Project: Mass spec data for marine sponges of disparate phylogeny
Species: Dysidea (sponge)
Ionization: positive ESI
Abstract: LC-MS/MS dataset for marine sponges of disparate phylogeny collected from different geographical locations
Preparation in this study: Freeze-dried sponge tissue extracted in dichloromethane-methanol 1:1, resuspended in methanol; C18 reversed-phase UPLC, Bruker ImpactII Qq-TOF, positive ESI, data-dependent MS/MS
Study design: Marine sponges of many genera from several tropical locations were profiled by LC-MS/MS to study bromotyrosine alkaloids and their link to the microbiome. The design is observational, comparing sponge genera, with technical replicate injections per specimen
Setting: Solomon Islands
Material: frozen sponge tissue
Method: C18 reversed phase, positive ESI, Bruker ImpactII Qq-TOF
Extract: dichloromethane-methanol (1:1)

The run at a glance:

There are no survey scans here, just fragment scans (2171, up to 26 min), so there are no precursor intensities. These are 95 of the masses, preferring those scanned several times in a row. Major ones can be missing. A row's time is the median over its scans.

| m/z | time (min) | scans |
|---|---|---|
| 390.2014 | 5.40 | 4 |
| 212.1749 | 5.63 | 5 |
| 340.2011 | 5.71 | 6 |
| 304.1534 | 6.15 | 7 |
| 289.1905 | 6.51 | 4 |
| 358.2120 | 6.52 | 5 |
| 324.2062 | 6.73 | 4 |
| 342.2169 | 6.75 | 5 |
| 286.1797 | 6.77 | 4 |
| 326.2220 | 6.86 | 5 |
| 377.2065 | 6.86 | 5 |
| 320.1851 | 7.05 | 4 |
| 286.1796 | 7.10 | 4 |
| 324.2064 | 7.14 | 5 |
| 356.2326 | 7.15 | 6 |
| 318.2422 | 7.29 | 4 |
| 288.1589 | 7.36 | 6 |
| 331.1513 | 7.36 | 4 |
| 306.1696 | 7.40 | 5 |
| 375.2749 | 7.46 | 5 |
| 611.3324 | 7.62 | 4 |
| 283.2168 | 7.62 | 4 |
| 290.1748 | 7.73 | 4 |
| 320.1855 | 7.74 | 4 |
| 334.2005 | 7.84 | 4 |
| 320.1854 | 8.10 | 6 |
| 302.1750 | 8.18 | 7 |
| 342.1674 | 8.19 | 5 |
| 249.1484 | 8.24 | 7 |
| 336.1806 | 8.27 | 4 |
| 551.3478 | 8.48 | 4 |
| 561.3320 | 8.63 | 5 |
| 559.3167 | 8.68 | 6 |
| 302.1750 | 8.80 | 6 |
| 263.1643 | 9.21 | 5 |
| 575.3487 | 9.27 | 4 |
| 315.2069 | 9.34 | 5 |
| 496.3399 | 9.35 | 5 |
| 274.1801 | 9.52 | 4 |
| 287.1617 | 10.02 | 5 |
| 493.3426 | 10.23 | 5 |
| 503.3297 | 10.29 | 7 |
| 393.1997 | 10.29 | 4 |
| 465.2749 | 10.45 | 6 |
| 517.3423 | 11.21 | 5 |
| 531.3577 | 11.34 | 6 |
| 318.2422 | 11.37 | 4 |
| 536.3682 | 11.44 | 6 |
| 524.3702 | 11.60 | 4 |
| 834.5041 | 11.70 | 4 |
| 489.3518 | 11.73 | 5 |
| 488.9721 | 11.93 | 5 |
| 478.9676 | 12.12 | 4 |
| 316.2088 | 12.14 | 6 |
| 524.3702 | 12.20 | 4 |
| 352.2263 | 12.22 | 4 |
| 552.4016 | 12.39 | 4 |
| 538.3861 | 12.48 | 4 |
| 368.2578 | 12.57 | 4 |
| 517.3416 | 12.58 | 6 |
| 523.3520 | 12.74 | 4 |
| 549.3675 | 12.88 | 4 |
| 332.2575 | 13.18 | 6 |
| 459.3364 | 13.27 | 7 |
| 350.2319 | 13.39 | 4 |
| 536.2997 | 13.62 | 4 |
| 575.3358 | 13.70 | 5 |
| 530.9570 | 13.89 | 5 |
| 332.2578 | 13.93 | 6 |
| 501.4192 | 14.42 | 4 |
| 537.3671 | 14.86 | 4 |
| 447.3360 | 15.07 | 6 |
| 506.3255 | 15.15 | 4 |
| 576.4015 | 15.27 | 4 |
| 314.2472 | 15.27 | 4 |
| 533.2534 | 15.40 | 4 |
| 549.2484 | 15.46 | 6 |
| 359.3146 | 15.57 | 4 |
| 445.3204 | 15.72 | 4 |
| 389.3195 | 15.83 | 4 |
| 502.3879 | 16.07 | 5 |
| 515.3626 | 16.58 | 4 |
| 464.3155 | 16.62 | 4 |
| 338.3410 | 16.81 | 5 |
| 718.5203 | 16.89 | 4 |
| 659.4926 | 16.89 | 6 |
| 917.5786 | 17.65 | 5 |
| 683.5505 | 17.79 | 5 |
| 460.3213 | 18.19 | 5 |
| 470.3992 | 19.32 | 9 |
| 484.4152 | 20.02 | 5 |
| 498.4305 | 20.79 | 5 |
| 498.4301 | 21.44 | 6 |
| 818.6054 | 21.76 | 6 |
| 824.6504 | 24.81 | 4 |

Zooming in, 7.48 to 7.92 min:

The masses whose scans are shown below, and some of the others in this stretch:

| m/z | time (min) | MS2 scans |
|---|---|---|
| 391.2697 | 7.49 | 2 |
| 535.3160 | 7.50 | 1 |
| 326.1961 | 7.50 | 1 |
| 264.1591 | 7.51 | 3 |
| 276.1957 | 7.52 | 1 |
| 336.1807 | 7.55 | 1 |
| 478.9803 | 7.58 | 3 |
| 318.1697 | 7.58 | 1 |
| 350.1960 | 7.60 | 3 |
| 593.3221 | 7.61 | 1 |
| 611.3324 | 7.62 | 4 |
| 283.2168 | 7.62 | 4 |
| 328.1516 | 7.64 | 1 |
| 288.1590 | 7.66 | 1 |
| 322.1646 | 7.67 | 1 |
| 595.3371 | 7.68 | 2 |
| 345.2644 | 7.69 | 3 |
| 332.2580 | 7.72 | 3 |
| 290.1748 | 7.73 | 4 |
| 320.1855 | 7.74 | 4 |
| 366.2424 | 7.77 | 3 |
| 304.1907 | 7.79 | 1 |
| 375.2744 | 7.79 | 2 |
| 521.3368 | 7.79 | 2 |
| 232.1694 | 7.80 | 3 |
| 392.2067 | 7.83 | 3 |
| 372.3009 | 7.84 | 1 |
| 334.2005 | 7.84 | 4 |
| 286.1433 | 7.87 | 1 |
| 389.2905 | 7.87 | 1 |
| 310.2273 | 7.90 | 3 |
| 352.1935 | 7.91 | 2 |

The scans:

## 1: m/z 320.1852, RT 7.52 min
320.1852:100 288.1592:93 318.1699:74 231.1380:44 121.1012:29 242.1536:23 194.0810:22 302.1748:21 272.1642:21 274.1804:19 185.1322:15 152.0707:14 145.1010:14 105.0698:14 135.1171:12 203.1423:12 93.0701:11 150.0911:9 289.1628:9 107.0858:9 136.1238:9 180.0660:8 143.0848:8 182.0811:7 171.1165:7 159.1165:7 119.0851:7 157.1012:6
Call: Ion C18H26NO4+, likely [M+H]+ of C18H25NO4; structure open. Estimated probability 0.89.
Peak assignments: 93.0701 C7H9+; 105.0698 C8H9+; 107.0858 C8H11+; 119.0851 C9H11+; 143.0848 C11H11+; 145.1010 C11H13+; 150.0911 C9H12NO+; 152.0707 C8H10NO2+; 157.1012 C12H13+; 159.1165 C12H15+; 171.1165 C13H15+; 180.0660 C9H10NO3+; 182.0811 C9H12NO3+; 185.1322 C14H17+; 194.0810 C10H12NO3+; 203.1423 C14H19O+; 231.1380 C15H19O2+ (C3H7NO2 lost); 242.1536 C16H20NO+ (C2H6O3 lost); 272.1642 C17H22NO2+ (CH4O2 lost); 274.1804 C17H24NO2+ (CH2O2 lost); 288.1592 C17H22NO3+ (CH4O lost); 302.1748 C18H24NO3+ (H2O lost); 320.1852 precursor

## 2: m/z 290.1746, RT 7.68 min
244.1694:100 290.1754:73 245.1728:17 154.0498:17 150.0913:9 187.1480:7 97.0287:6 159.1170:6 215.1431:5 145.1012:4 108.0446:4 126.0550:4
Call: The ion is C17H24NO3+. Estimated probability 1.00.
Peak assignments: 97.0287 C5H5O2+; 108.0446 C6H6NO+; 126.0550 C6H8NO2+; 145.1012 C11H13+; 150.0913 C9H12NO+; 154.0498 C7H8NO3+; 159.1170 C12H15+; 187.1480 C14H19+; 215.1431 C15H19O+ (C2H5NO2 lost); 244.1694 C16H22NO+ (CH2O2 lost); 290.1754 precursor

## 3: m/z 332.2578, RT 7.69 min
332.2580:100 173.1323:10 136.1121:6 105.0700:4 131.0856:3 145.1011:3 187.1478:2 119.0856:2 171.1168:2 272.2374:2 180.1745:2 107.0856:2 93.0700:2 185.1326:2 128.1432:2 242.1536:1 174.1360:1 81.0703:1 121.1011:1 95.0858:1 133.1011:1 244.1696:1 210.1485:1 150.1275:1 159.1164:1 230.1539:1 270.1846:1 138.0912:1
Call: Ion C21H34NO2+, likely [M+H]+ of C21H33NO2; structure open. Estimated probability 0.75.
Peak assignments: 81.0703 C6H9+; 93.0700 C7H9+; 95.0858 C7H11+; 105.0700 C8H9+; 107.0856 C8H11+; 119.0856 C9H11+; 128.1432 C8H18N+; 131.0856 C10H11+; 133.1011 C10H13+; 136.1121 C9H14N+; 138.0912 C8H12NO+; 145.1011 C11H13+; 150.1275 C10H16N+; 159.1164 C12H15+; 171.1168 C13H15+; 173.1323 C13H17+; 180.1745 C12H22N+; 185.1326 C14H17+; 187.1478 C14H19+; 210.1485 C12H20NO2+; 230.1539 C15H20NO+; 244.1696 C16H22NO+ (C5H12O lost); 270.1846 C18H24NO+; 272.2374 C19H30N+ (C2H4O2 lost); 332.2580 precursor

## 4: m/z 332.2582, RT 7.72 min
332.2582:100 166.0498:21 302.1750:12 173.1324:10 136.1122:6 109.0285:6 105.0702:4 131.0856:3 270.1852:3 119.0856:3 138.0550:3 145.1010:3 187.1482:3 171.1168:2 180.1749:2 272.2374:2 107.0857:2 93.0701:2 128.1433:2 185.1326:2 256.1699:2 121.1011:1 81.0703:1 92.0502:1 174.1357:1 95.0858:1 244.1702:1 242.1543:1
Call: The ion is C21H34NO2+. This scan alone may not settle the call. Estimated probability 0.97.
Peak assignments: 81.0703 C6H9+; 92.0502 C6H6N+; 93.0701 C7H9+; 95.0858 C7H11+; 105.0702 C8H9+; 107.0857 C8H11+; 109.0285 C6H5O2+; 119.0856 C9H11+; 128.1433 C8H18N+; 131.0856 C10H11+; 136.1122 C9H14N+; 138.0550 C7H8NO2+; 145.1010 C11H13+; 171.1168 C13H15+; 173.1324 C13H17+; 180.1749 C12H22N+; 185.1326 C14H17+; 187.1482 C14H19+; 244.1702 C16H22NO+ (C5H12O lost); 270.1852 C18H24NO+; 272.2374 C19H30N+ (C2H4O2 lost); 332.2582 precursor

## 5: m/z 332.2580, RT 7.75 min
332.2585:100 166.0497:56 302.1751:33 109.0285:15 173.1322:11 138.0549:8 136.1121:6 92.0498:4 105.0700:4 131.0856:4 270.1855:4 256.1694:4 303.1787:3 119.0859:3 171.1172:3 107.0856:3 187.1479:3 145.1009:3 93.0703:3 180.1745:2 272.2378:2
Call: The ion is C21H34NO2+. This scan alone may not settle the call.

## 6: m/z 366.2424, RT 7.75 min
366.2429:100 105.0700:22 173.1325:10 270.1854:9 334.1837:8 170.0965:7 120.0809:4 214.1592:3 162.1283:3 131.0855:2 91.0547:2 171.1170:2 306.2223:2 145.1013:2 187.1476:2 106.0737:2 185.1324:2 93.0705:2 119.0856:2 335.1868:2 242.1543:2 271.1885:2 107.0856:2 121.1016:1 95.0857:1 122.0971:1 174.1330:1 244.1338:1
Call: Best ion formula, uncertain: C24H32NO2+. Estimated probability 0.65.
Peak assignments: 91.0547 C7H7+; 93.0705 C7H9+; 95.0857 C7H11+; 105.0700 C8H9+; 107.0856 C8H11+; 119.0856 C9H11+; 120.0809 C8H10N+; 122.0971 C8H12N+; 131.0855 C10H11+; 145.1013 C11H13+; 162.1283 C11H16N+; 170.0965 C12H12N+; 171.1170 C13H15+; 173.1325 C13H17+; 185.1324 C14H17+; 187.1476 C14H19+; 214.1592 C15H20N+; 242.1543 C16H20NO+; 244.1338 C15H18NO2+; 270.1854 C18H24NO+ (C6H8O lost); 306.2223 C22H28N+ (C2H4O2 lost); 366.2429 precursor
Possible structures for C24H31NO2 [M+H]+ (probability): COC(=O)C1(C)CCC2C3=C1CCC(C)C3(C)CC1c3ccccc3NC21: 14%; other: 86%

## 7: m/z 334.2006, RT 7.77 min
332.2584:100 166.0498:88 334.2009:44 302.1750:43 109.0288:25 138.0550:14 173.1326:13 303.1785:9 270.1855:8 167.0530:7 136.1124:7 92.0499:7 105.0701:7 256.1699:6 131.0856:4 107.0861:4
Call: Ion C19H28NO4+, likely [M+H]+ of C19H27NO4; structure open. Estimated probability 0.80.
Peak assignments: 92.0499 C6H6N+; 105.0701 C8H9+; 107.0861 C8H11+; 109.0288 C6H5O2+; 131.0856 C10H11+; 136.1124 C9H14N+; 138.0550 C7H8NO2+; 166.0498 C8H8NO3+; 173.1326 C13H17+; 256.1699 C17H22NO+ (C2H6O3 lost); 270.1855 C18H24NO+ (CH2O2 + H2O lost); 302.1750 C18H24NO3+ (CH4O lost); 334.2009 precursor

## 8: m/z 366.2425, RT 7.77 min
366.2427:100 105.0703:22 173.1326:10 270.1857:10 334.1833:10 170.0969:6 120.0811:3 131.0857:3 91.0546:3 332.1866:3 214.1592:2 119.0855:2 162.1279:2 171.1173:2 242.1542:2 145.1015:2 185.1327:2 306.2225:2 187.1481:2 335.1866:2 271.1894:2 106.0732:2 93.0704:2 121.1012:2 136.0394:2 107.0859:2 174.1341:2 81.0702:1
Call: Best ion formula, uncertain: C24H32NO2+. Estimated probability 0.65.
Peak assignments: 81.0702 C6H9+; 91.0546 C7H7+; 93.0704 C7H9+; 105.0703 C8H9+; 107.0859 C8H11+; 119.0855 C9H11+; 120.0811 C8H10N+; 131.0857 C10H11+; 136.0394 C7H6NO2+; 145.1015 C11H13+; 162.1279 C11H16N+; 170.0969 C12H12N+; 171.1173 C13H15+; 173.1326 C13H17+; 185.1327 C14H17+; 187.1481 C14H19+; 214.1592 C15H20N+; 242.1542 C16H20NO+; 270.1857 C18H24NO+ (C6H8O lost); 306.2225 C22H28N+ (C2H4O2 lost); 366.2427 precursor
Possible structures for C24H31NO2 [M+H]+ (probability): COC(=O)C1(C)CCC2C3=C1CCC(C)C3(C)CC1c3ccccc3NC21: 14%; other: 86%

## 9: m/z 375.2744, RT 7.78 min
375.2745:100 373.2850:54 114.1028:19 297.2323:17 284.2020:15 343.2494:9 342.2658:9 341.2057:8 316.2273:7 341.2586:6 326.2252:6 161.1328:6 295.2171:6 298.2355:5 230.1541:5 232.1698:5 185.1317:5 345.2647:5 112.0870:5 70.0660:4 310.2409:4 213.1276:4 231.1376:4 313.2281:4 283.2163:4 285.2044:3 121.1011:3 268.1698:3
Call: Neutral losses: CH4O to 343.2494. By mass alone: 161.1328 C12H17+, 114.1028 C5H12N3+, 112.0870 C5H10N3+. No formula scored well. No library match.

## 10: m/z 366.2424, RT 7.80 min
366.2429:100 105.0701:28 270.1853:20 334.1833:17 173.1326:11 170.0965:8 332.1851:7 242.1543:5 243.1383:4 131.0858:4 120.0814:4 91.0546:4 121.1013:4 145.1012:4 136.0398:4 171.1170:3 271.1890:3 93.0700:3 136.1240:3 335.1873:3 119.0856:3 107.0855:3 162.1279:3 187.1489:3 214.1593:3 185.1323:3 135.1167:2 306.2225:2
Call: Best ion formula, uncertain: C24H32NO2+. Estimated probability 0.65.
Peak assignments: 91.0546 C7H7+; 93.0700 C7H9+; 105.0701 C8H9+; 107.0855 C8H11+; 119.0856 C9H11+; 120.0814 C8H10N+; 131.0858 C10H11+; 136.0398 C7H6NO2+; 145.1012 C11H13+; 162.1279 C11H16N+; 170.0965 C12H12N+; 171.1170 C13H15+; 173.1326 C13H17+; 185.1323 C14H17+; 187.1489 C14H19+; 214.1593 C15H20N+; 242.1543 C16H20NO+; 243.1383 C16H19O2+; 270.1853 C18H24NO+ (C6H8O lost); 306.2225 C22H28N+ (C2H4O2 lost); 366.2429 precursor
Possible structures for C24H31NO2 [M+H]+ (probability): COC(=O)C1(C)CCC2C3=C1CCC(C)C3(C)CC1c3ccccc3NC21: 14%; other: 86%

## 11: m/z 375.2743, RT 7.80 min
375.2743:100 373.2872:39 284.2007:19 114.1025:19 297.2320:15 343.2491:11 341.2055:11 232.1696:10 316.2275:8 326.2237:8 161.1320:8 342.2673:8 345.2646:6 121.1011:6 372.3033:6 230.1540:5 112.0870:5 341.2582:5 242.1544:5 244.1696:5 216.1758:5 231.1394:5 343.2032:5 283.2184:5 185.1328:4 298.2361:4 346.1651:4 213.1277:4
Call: Neutral losses: CH2O to 345.2646, CH4O to 343.2491. By mass alone: 161.1320 C12H17+, 114.1025 C5H12N3+, 112.0870 C5H10N3+. No formula scored well. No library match.

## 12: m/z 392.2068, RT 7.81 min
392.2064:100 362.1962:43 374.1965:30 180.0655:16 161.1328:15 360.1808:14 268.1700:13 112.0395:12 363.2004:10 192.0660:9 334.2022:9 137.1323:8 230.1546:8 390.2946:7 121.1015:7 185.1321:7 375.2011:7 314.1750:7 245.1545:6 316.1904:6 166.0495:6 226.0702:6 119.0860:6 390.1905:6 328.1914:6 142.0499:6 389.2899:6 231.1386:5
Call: Ion C21H30NO6+, likely [M+H]+ of C21H29NO6; structure open. Estimated probability 0.83.
Peak assignments: 112.0395 C5H6NO2+; 119.0860 C9H11+; 137.1323 C10H17+; 142.0499 C6H8NO3+; 161.1328 C12H17+; 166.0495 C8H8NO3+; 180.0655 C9H10NO3+; 185.1321 C14H17+; 192.0660 C10H10NO3+; 226.0702 C10H12NO5+; 230.1546 C15H20NO+; 231.1386 C15H19O2+; 245.1545 C16H21O2+; 268.1700 C18H22NO+; 314.1750 C19H24NO3+ (C2H6O3 lost); 316.1904 C19H26NO3+ (C2H4O3 lost); 328.1914 C20H26NO3+ (CH2O2 + H2O lost); 334.2022 C19H28NO4+ (C2H2O2 lost); 360.1808 C20H26NO5+ (CH4O lost); 362.1962 C20H28NO5+ (CH2O lost); 374.1965 C21H28NO5+ (H2O lost); 392.2064 precursor

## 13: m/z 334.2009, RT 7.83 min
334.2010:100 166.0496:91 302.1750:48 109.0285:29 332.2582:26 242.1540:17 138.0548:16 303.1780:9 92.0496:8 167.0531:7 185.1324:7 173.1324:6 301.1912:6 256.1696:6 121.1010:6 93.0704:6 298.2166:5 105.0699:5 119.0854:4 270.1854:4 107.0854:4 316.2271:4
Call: Ion C19H28NO4+, likely [M+H]+ of C19H27NO4; structure open. Estimated probability 0.83.
Peak assignments: 92.0496 C6H6N+; 93.0704 C7H9+; 105.0699 C8H9+; 107.0854 C8H11+; 109.0285 C6H5O2+; 119.0854 C9H11+; 138.0548 C7H8NO2+; 166.0496 C8H8NO3+; 173.1324 C13H17+; 185.1324 C14H17+; 242.1540 C16H20NO+ (C3H8O3 lost); 256.1696 C17H22NO+ (C2H6O3 lost); 270.1854 C18H24NO+ (CH2O2 + H2O lost); 302.1750 C18H24NO3+ (CH4O lost); 334.2010 precursor

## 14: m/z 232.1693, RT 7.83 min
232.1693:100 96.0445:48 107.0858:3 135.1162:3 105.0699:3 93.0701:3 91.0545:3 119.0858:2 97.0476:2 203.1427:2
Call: The ion is C15H22NO+. Estimated probability 0.99.
Peak assignments: 91.0545 C7H7+; 93.0701 C7H9+; 96.0445 C5H6NO+; 105.0699 C8H9+; 107.0858 C8H11+; 119.0858 C9H11+; 203.1427 C14H19O+ (CH3N lost); 232.1693 precursor

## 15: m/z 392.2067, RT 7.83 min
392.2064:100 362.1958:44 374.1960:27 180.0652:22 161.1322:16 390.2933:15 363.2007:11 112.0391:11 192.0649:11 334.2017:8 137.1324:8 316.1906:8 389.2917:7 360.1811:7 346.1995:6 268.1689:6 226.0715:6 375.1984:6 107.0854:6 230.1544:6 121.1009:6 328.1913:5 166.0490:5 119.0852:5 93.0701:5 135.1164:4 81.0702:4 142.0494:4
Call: Ion C21H30NO6+, likely [M+H]+ of C21H29NO6; structure open. Estimated probability 0.84.
Peak assignments: 81.0702 C6H9+; 93.0701 C7H9+; 107.0854 C8H11+; 112.0391 C5H6NO2+; 119.0852 C9H11+; 137.1324 C10H17+; 142.0494 C6H8NO3+; 161.1322 C12H17+; 166.0490 C8H8NO3+; 180.0652 C9H10NO3+; 192.0649 C10H10NO3+; 226.0715 C10H12NO5+; 230.1544 C15H20NO+; 268.1689 C18H22NO+; 316.1906 C19H26NO3+ (C2H4O3 lost); 328.1913 C20H26NO3+ (CH2O2 + H2O lost); 334.2017 C19H28NO4+ (C2H2O2 lost); 360.1811 C20H26NO5+ (CH4O lost); 362.1958 C20H28NO5+ (CH2O lost); 374.1960 C21H28NO5+ (H2O lost); 392.2064 precursor

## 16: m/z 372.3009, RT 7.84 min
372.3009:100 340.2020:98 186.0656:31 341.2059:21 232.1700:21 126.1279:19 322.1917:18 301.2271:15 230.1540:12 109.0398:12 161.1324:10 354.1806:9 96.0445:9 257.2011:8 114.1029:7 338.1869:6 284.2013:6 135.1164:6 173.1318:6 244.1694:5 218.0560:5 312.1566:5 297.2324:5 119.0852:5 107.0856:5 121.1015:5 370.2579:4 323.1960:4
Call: By mass alone: 173.1318 C13H17+, 161.1324 C12H17+, 126.1279 C8H16N+, 119.0852 C9H11+, 109.0398 C5H5N2O+, 107.0856 C8H11+, 96.0445 C5H6NO+. No formula scored well. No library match.

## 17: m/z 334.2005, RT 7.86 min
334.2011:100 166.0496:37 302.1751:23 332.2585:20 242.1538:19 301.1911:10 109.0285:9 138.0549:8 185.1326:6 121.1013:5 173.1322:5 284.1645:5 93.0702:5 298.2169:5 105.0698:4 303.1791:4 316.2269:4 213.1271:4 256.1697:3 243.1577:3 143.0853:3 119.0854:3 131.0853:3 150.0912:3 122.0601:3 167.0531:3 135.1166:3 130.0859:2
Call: Ion C19H28NO4+, likely [M+H]+ of C19H27NO4; structure open. Estimated probability 0.83.
Peak assignments: 93.0702 C7H9+; 105.0698 C8H9+; 109.0285 C6H5O2+; 119.0854 C9H11+; 122.0601 C7H8NO+; 130.0859 C6H12NO2+; 131.0853 C10H11+; 138.0549 C7H8NO2+; 143.0853 C11H11+; 150.0912 C9H12NO+; 166.0496 C8H8NO3+; 173.1322 C13H17+; 185.1326 C14H17+; 213.1271 C15H17O+; 242.1538 C16H20NO+ (C3H8O3 lost); 256.1697 C17H22NO+ (C2H6O3 lost); 284.1645 C18H22NO2+; 302.1751 C18H24NO3+ (CH4O lost); 334.2011 precursor

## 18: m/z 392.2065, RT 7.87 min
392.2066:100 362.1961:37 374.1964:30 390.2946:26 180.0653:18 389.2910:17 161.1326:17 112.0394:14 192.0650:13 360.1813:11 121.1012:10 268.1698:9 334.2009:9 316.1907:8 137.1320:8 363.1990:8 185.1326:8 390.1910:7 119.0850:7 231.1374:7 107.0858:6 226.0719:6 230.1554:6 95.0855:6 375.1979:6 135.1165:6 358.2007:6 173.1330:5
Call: Ion C21H30NO6+, likely [M+H]+ of C21H29NO6; structure open. Estimated probability 0.84.
Peak assignments: 95.0855 C7H11+; 107.0858 C8H11+; 112.0394 C5H6NO2+; 119.0850 C9H11+; 137.1320 C10H17+; 161.1326 C12H17+; 173.1330 C13H17+; 180.0653 C9H10NO3+; 185.1326 C14H17+; 192.0650 C10H10NO3+; 226.0719 C10H12NO5+; 231.1374 C15H19O2+; 268.1698 C18H22NO+; 316.1907 C19H26NO3+ (C2H4O3 lost); 334.2009 C19H28NO4+ (C2H2O2 lost); 360.1813 C20H26NO5+ (CH4O lost); 362.1961 C20H28NO5+ (CH2O lost); 374.1964 C21H28NO5+ (H2O lost); 392.2066 precursor

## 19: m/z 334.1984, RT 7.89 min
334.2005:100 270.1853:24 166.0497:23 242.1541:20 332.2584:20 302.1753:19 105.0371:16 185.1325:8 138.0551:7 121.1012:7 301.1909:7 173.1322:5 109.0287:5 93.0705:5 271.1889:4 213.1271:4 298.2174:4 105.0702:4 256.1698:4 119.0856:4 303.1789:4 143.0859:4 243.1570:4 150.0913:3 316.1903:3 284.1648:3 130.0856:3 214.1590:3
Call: By mass alone: 150.0913 C9H12NO+, 138.0551 C7H8NO2+, 119.0856 C9H11+, 109.0287 C6H5O2+, 105.0702 C8H9+, 93.0705 C7H9+. No formula scored well. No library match.

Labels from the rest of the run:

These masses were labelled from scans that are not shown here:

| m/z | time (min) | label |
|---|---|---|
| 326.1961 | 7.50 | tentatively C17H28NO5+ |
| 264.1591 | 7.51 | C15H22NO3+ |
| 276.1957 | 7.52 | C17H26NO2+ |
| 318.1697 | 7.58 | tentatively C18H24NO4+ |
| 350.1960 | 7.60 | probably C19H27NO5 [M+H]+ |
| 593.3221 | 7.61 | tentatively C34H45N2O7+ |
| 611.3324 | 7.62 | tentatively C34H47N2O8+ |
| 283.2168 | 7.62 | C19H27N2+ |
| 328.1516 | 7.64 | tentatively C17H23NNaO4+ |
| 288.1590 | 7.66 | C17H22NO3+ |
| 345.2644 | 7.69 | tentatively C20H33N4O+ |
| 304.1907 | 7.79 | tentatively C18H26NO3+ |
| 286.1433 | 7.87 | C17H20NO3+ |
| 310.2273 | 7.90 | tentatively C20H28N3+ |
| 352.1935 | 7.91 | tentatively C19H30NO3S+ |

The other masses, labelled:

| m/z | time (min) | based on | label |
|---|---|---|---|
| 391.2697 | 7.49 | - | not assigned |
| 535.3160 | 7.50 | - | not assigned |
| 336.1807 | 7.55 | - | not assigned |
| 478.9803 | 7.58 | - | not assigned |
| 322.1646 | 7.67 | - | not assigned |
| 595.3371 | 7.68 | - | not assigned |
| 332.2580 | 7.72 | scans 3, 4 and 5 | probably C21H33NO2 [M+H]+ |
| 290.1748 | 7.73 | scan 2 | C17H24NO3+ |
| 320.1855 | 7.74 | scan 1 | probably C18H25NO4 [M+H]+ |
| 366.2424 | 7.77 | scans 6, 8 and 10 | tentatively C24H32NO2+ |
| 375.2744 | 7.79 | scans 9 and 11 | not assigned |
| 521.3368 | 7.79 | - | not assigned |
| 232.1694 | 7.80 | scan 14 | C15H22NO+ |
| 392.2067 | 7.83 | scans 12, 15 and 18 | probably C21H29NO6 [M+H]+ |
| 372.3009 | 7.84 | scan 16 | not assigned |
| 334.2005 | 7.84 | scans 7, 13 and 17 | probably C19H27NO4 [M+H]+ |
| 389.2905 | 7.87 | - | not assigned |